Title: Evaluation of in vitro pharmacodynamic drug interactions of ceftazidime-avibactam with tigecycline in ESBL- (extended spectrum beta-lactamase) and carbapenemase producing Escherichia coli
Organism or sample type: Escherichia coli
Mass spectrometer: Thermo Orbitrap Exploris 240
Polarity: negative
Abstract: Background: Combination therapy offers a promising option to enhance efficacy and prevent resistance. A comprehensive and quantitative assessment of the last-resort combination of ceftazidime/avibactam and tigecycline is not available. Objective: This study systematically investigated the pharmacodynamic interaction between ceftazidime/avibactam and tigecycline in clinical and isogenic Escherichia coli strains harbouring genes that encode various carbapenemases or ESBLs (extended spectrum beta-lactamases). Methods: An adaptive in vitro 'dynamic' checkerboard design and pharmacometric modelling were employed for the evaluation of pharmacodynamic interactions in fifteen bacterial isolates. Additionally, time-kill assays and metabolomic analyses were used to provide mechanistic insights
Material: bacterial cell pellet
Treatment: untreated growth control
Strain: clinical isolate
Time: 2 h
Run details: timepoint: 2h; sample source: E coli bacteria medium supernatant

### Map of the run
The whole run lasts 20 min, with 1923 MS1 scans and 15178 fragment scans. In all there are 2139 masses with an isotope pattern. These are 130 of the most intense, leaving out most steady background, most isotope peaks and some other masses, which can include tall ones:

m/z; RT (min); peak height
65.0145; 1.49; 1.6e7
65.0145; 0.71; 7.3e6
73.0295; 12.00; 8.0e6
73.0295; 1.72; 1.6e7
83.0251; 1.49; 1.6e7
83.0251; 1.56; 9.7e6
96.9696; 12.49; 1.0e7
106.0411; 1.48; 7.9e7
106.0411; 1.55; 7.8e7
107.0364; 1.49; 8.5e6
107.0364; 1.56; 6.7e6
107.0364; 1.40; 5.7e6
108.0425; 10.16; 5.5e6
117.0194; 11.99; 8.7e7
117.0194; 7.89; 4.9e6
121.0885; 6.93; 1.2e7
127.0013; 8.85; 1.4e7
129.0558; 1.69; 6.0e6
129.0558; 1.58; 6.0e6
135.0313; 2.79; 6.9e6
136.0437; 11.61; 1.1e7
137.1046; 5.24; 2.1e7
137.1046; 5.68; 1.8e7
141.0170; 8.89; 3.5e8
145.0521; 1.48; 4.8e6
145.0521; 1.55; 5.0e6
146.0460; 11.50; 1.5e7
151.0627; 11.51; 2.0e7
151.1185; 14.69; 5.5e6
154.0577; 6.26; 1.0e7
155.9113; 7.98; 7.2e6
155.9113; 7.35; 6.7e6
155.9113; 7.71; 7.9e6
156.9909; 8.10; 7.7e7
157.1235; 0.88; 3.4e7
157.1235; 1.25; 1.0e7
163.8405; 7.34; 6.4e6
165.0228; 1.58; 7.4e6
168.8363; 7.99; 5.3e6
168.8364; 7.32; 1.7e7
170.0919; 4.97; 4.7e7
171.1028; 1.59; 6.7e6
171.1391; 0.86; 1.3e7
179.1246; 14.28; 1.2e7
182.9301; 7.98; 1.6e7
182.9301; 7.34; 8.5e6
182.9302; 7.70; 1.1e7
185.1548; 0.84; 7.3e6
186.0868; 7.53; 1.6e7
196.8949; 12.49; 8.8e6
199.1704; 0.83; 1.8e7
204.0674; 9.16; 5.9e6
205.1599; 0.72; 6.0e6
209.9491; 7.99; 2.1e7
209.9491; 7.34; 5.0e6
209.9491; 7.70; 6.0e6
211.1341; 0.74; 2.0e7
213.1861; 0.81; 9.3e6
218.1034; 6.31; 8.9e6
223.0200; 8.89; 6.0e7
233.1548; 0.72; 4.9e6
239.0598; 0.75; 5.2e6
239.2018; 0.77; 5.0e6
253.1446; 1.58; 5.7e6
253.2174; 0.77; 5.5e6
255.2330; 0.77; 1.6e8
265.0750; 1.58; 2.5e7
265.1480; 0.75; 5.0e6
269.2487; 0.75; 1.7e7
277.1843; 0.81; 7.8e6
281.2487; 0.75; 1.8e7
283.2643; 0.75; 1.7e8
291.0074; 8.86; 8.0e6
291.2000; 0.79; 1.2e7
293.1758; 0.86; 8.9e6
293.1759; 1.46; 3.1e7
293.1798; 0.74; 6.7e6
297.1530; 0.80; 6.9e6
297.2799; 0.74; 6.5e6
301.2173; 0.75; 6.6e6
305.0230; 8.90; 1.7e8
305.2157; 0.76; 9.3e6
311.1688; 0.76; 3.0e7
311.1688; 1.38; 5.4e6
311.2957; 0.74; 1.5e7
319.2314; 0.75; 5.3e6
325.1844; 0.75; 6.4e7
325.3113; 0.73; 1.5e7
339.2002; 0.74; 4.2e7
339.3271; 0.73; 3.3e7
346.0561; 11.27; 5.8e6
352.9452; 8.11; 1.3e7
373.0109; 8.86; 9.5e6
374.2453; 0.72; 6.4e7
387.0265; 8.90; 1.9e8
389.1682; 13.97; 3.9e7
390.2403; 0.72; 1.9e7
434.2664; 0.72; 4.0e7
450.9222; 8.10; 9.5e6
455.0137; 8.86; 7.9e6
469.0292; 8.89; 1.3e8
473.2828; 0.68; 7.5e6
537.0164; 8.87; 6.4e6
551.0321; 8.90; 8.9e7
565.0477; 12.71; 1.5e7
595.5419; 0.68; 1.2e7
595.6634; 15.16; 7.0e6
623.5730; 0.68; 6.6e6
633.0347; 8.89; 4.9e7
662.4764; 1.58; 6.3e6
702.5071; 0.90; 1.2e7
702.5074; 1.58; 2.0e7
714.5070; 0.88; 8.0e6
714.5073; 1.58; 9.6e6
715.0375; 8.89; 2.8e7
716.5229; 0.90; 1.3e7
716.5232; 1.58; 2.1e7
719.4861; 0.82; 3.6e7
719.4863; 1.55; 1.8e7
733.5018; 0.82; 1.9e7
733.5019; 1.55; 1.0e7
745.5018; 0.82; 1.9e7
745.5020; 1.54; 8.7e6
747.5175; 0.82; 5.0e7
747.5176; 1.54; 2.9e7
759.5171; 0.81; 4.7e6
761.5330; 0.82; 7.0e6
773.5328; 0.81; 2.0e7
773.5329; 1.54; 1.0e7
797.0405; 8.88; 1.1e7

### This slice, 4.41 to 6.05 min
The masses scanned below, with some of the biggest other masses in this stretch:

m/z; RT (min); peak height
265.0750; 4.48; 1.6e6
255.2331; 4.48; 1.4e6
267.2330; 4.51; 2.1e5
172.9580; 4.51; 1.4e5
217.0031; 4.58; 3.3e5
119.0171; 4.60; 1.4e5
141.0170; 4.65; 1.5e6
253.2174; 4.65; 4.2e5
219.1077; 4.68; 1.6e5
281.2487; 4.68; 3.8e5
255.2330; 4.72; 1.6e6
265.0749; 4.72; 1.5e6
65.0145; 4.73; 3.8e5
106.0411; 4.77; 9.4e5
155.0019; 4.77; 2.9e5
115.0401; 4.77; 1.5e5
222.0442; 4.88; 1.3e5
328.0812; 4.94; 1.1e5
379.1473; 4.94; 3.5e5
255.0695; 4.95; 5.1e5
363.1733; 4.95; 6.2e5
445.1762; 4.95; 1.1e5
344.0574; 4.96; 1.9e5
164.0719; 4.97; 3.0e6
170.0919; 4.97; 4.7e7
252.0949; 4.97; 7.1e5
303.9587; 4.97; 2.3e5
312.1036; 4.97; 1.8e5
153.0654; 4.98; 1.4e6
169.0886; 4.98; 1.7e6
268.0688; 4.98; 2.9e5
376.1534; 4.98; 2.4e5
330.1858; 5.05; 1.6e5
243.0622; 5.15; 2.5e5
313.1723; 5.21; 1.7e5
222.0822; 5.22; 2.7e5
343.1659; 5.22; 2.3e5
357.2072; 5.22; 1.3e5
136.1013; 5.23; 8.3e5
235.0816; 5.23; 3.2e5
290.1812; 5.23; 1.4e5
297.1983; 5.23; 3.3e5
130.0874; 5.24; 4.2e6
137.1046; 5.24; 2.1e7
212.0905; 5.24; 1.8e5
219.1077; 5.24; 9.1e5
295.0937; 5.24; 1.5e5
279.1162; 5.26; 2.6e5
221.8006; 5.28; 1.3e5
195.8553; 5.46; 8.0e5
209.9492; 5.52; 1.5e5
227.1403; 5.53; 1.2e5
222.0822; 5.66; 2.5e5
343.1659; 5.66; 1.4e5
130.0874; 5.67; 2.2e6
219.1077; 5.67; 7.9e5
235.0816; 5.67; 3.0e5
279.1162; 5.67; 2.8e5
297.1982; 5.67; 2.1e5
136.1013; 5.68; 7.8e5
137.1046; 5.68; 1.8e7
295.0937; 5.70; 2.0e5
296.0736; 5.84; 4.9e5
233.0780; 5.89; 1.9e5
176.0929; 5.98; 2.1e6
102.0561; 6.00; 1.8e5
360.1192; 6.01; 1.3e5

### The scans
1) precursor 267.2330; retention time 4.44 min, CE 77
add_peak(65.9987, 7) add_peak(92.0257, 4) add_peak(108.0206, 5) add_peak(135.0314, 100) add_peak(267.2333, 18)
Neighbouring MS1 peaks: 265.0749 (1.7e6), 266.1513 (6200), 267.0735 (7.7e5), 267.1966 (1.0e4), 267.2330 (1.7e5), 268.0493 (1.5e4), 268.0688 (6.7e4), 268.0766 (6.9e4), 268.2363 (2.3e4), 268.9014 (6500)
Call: Ion formula probably C17H31O2-. Much of the strong signal is not assigned to this ion. The spectrum may be mixed.

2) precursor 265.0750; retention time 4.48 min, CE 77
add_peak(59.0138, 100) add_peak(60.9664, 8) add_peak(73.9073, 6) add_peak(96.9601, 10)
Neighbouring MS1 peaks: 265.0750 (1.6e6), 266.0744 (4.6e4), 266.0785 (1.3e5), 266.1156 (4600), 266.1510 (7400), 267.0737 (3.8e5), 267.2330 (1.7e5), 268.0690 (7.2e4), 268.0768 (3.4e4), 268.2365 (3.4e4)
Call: Ion formula probably C10H17O6S-.
Fragment ions:
  m/z 59.0138 C2H3O2-
  m/z 96.9601 HO4S-

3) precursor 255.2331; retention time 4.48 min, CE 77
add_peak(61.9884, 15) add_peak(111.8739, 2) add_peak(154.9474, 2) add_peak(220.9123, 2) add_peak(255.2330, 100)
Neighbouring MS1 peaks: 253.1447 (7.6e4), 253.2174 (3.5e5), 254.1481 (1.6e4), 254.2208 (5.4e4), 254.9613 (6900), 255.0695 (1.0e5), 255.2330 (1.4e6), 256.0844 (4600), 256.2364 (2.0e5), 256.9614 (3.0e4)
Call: Composition C16H31O2-; not identified further.

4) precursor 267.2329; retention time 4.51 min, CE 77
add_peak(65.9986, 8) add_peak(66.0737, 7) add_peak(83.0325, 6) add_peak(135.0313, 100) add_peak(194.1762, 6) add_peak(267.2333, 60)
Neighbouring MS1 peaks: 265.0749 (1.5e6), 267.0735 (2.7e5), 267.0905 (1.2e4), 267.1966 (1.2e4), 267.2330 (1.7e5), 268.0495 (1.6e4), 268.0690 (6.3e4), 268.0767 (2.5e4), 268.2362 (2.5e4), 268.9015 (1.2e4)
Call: Ion formula probably C17H31O2-. Much of the strong signal is not assigned to this ion. The spectrum may be mixed.

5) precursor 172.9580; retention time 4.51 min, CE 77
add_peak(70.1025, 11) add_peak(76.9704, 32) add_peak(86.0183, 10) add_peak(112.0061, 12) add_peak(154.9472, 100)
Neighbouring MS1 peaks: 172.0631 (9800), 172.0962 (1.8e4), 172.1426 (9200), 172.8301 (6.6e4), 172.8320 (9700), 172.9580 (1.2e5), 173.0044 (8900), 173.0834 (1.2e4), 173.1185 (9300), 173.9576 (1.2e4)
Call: Likely inorganic or metal-containing ion.

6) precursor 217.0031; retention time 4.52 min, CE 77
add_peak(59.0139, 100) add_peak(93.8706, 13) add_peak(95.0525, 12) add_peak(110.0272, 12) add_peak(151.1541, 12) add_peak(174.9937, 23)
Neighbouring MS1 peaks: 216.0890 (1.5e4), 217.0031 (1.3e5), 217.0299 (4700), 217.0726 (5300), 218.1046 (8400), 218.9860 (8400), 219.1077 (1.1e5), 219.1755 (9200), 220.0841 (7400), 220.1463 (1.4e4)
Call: Precursor loses C2H2O to 174.9937. Tentative formulas, best first: C4H11O6P2-, score 0.17. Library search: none.

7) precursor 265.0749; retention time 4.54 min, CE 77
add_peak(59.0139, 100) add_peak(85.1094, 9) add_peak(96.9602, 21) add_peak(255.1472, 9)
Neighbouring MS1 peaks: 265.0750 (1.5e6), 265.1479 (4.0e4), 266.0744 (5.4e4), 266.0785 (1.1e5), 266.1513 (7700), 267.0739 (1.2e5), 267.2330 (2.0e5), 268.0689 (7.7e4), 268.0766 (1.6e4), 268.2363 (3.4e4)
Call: Ion formula probably C10H17O6S-.
Fragment ions:
  m/z 59.0139 C2H3O2-
  m/z 96.9602 HO4S-

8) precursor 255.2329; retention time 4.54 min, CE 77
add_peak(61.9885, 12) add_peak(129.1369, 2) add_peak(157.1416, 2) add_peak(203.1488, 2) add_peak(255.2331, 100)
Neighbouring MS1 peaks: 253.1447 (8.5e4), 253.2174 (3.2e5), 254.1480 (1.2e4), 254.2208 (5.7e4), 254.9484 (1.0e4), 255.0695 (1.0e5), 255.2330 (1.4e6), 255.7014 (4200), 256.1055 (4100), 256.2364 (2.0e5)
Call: Composition C16H31O2-; not identified further.

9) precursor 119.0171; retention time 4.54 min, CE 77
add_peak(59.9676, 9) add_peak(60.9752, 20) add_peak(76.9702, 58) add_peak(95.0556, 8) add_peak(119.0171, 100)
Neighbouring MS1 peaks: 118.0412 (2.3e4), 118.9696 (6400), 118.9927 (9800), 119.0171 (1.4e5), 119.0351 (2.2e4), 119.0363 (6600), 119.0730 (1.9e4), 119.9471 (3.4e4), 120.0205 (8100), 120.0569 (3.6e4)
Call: Ion formula probably C4H7O2S-.
Fragment ions:
  m/z 60.9752 CHOS- (C3H6O lost)
  m/z 76.9702 CHO2S- (C3H6 lost)
  m/z 119.0171 C4H7O2S- (precursor)

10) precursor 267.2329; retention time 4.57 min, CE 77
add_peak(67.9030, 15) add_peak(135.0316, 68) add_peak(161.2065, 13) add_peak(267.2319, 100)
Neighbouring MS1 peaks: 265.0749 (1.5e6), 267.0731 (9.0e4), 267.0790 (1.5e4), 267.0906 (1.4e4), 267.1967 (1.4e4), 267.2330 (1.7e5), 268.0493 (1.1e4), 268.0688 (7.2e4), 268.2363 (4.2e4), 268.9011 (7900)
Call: Ion formula probably C17H31O2-.

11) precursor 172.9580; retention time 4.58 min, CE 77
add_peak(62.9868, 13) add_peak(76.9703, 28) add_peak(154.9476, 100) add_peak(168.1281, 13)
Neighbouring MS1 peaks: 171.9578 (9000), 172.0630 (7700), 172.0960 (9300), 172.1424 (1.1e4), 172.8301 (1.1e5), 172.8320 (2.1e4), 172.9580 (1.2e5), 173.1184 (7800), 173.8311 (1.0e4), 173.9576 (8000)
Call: Likely inorganic or metal-containing ion. The spectrum may be mixed.

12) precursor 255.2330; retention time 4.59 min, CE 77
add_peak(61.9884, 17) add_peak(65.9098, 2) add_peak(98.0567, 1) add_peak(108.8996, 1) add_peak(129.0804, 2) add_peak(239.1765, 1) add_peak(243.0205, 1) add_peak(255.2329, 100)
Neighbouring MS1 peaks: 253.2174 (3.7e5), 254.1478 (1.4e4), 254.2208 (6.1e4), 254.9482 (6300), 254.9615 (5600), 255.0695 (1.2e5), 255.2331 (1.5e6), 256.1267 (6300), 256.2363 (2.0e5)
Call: Ion formula probably C16H31O2-.

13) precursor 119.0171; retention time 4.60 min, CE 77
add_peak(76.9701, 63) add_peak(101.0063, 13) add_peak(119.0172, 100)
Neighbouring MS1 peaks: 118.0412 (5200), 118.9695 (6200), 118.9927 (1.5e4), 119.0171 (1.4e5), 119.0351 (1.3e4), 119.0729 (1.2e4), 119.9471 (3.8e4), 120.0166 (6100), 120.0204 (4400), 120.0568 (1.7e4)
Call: Ion formula probably C4H7O2S-. This scan alone may not settle the call.
Fragment ions:
  m/z 76.9701 CHO2S- (C3H6 lost)
  m/z 101.0063 C4H5OS- (H2O lost)
  m/z 119.0172 C4H7O2S- (precursor)

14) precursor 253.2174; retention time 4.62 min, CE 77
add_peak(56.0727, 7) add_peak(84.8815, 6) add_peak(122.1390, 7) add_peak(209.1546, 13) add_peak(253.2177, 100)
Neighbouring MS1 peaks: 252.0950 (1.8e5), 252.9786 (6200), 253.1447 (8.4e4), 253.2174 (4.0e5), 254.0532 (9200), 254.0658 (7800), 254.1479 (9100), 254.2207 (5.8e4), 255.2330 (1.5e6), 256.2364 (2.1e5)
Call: Likely formula C16H30O2 ([M-H]-, ion C16H29O2-).

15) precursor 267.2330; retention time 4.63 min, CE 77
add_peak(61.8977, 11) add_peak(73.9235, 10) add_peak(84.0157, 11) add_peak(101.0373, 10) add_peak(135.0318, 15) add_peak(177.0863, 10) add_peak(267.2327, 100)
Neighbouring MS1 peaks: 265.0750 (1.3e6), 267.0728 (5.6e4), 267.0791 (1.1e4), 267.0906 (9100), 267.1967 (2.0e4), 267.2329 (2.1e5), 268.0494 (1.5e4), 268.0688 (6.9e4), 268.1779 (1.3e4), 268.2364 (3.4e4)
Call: Ion formula probably C17H31O2-.

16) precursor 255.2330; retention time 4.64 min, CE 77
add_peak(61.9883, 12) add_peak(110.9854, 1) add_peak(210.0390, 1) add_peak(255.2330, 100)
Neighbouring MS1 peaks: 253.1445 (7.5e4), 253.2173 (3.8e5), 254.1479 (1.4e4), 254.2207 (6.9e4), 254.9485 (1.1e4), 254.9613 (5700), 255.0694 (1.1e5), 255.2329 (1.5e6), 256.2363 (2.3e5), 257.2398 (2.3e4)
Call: Composition C16H31O2-; not identified further.

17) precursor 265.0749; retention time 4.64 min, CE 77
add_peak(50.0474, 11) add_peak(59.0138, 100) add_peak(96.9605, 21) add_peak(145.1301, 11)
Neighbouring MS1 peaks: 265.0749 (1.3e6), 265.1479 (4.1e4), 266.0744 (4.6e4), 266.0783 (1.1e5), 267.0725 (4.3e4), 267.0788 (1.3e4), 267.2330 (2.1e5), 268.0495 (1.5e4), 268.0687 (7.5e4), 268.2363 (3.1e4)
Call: Ion formula probably C10H17O6S-.
Fragment ions:
  m/z 59.0138 C2H3O2-
  m/z 96.9605 HO4S-

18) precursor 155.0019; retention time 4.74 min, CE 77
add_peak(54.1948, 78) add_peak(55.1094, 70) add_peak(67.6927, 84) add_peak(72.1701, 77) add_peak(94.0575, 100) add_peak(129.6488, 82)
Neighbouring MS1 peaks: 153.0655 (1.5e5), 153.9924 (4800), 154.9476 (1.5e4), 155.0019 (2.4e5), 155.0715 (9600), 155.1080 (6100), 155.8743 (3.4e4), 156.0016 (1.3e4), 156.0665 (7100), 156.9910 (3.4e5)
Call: Ion formula probably C3H7O5S-. This scan alone may not settle the call. Much of the strong signal is not assigned to this ion.

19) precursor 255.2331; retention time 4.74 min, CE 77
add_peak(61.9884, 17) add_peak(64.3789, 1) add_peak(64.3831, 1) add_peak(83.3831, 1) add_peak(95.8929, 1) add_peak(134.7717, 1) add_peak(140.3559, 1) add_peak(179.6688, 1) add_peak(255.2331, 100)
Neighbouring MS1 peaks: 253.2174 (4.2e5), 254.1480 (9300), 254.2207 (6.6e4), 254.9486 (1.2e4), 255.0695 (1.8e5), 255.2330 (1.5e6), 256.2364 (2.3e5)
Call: Composition C16H31O2-; not identified further. This scan alone may not settle the call.

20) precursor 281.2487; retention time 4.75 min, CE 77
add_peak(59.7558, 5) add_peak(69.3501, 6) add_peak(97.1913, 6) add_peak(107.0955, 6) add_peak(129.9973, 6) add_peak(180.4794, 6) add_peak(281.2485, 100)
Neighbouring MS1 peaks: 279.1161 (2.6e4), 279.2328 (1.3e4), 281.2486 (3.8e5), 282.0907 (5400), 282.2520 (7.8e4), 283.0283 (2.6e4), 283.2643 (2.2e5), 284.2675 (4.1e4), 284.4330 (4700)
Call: Composition C18H33O2-; not identified further. This scan alone may not settle the call.

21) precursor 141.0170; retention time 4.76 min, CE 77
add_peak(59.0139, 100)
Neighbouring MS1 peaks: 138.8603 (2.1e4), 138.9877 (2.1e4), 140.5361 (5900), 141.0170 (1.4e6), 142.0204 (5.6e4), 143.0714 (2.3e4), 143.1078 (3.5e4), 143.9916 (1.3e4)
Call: Ion formula probably C4H6NaO4-. Another ion of the same compound would help confirm this.
Fragment ions:
  m/z 59.0139 C2H3O2- (C2H3NaO2 lost)

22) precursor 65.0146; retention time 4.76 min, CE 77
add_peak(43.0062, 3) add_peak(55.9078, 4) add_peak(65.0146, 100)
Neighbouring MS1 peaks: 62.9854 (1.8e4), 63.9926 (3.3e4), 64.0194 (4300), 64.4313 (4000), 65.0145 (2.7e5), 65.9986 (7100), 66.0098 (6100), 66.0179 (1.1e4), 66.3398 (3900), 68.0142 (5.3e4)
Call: Ion formula probably C3HN2-. This scan alone may not settle the call.

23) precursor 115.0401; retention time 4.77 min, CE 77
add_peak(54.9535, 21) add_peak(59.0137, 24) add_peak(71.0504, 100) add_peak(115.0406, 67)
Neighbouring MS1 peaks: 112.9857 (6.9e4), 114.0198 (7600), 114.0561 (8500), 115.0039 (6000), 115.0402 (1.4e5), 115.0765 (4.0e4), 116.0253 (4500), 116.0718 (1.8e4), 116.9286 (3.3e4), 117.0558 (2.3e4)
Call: Likely formula C5H8O3 ([M-H]-, ion C5H7O3-).
Fragment ions:
  m/z 59.0137 C2H3O2- (C3H4O lost)
  m/z 71.0504 C4H7O- (CO2 lost)
  m/z 115.0406 C5H7O3- (precursor)
Structure candidates for C5H8O3 [M-H]-, most likely first:
  3-Oxopentanoic acid, CCC(=O)CC(=O)O (0.29)
  5-oxopentanoate, O=CCCCC(=O)O (0.08)
  alpha-Ketoisovaleric acid, CC(C)C(=O)C(=O)O (0.05)
  none of these (0.58)

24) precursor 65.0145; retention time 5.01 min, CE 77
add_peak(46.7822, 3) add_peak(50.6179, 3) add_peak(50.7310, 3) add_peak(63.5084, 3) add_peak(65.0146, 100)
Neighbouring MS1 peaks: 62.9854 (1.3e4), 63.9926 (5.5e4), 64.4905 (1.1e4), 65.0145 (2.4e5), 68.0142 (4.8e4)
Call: Ion formula probably C3HN2-. This scan alone may not settle the call.

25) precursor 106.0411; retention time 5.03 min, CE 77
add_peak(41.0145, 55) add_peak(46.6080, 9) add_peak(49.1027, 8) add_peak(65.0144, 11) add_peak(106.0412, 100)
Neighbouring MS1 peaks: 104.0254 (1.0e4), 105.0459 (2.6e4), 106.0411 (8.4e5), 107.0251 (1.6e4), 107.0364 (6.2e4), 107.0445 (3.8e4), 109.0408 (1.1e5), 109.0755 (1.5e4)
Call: Likely formula C5H5N3 ([M-H]-, ion C5H4N3-).
Fragment ions:
  m/z 65.0144 C3HN2- (C2H3N lost)
  m/z 106.0412 C5H4N3- (precursor)
Structure candidates for C5H5N3 [M-H]-, most likely first:
  5-ethynyl-1H-imidazol-2-amine, C#Cc1cnc(N)[nH]1 (0.11)
  CC(CC#N)=NC#N (in silico) (0.04)
  none of these (0.85)

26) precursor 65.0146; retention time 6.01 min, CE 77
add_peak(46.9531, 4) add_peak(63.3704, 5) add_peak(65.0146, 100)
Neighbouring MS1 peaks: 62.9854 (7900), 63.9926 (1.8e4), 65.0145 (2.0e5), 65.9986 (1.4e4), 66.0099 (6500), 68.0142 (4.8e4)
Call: Composition C3HN2-; not identified further. This scan alone may not settle the call.

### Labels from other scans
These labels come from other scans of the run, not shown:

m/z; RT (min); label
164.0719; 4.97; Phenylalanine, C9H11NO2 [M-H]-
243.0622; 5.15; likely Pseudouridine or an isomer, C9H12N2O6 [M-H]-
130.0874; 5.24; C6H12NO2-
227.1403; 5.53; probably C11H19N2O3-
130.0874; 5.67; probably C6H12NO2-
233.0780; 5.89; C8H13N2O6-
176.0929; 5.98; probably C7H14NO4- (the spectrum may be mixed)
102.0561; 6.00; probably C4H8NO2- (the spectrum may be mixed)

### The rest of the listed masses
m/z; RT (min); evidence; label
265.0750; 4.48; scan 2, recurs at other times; tentatively C10H17O6S- (perhaps background, or a peak's tail)
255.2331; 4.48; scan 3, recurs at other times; probably C16H31O2- (perhaps background, or a peak's tail)
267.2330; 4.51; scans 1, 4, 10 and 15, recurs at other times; tentatively C17H31O2- (the spectrum may be mixed) (perhaps background, or a peak's tail)
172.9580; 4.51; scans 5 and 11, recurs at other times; probably an inorganic or metal-containing ion (perhaps background, or a peak's tail)
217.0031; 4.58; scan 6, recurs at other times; unknown (perhaps background, or a peak's tail)
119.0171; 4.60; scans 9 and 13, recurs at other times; tentatively C4H7O2S- (perhaps background, or a peak's tail)
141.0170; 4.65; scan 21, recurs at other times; tentatively C4H6NaO4- (perhaps background, or a peak's tail)
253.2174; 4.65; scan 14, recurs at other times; probably C16H30O2 [M-H]- (perhaps background, or a peak's tail)
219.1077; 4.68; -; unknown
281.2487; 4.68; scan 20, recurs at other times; probably C18H33O2- (perhaps background, or a peak's tail)
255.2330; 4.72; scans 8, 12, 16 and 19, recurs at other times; probably C16H31O2- (perhaps background, or a peak's tail)
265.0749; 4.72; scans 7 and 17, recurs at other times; tentatively C10H17O6S- (perhaps background, or a peak's tail)
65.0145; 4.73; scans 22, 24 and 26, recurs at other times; tentatively C3HN2- (perhaps background, or a peak's tail)
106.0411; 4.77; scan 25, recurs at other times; probably C5H5N3 [M-H]- (perhaps background, or a peak's tail)
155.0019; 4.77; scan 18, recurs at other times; tentatively C3H7O5S- (the spectrum may be mixed) (perhaps background, or a peak's tail)
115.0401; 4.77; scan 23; probably C5H8O3 [M-H]-
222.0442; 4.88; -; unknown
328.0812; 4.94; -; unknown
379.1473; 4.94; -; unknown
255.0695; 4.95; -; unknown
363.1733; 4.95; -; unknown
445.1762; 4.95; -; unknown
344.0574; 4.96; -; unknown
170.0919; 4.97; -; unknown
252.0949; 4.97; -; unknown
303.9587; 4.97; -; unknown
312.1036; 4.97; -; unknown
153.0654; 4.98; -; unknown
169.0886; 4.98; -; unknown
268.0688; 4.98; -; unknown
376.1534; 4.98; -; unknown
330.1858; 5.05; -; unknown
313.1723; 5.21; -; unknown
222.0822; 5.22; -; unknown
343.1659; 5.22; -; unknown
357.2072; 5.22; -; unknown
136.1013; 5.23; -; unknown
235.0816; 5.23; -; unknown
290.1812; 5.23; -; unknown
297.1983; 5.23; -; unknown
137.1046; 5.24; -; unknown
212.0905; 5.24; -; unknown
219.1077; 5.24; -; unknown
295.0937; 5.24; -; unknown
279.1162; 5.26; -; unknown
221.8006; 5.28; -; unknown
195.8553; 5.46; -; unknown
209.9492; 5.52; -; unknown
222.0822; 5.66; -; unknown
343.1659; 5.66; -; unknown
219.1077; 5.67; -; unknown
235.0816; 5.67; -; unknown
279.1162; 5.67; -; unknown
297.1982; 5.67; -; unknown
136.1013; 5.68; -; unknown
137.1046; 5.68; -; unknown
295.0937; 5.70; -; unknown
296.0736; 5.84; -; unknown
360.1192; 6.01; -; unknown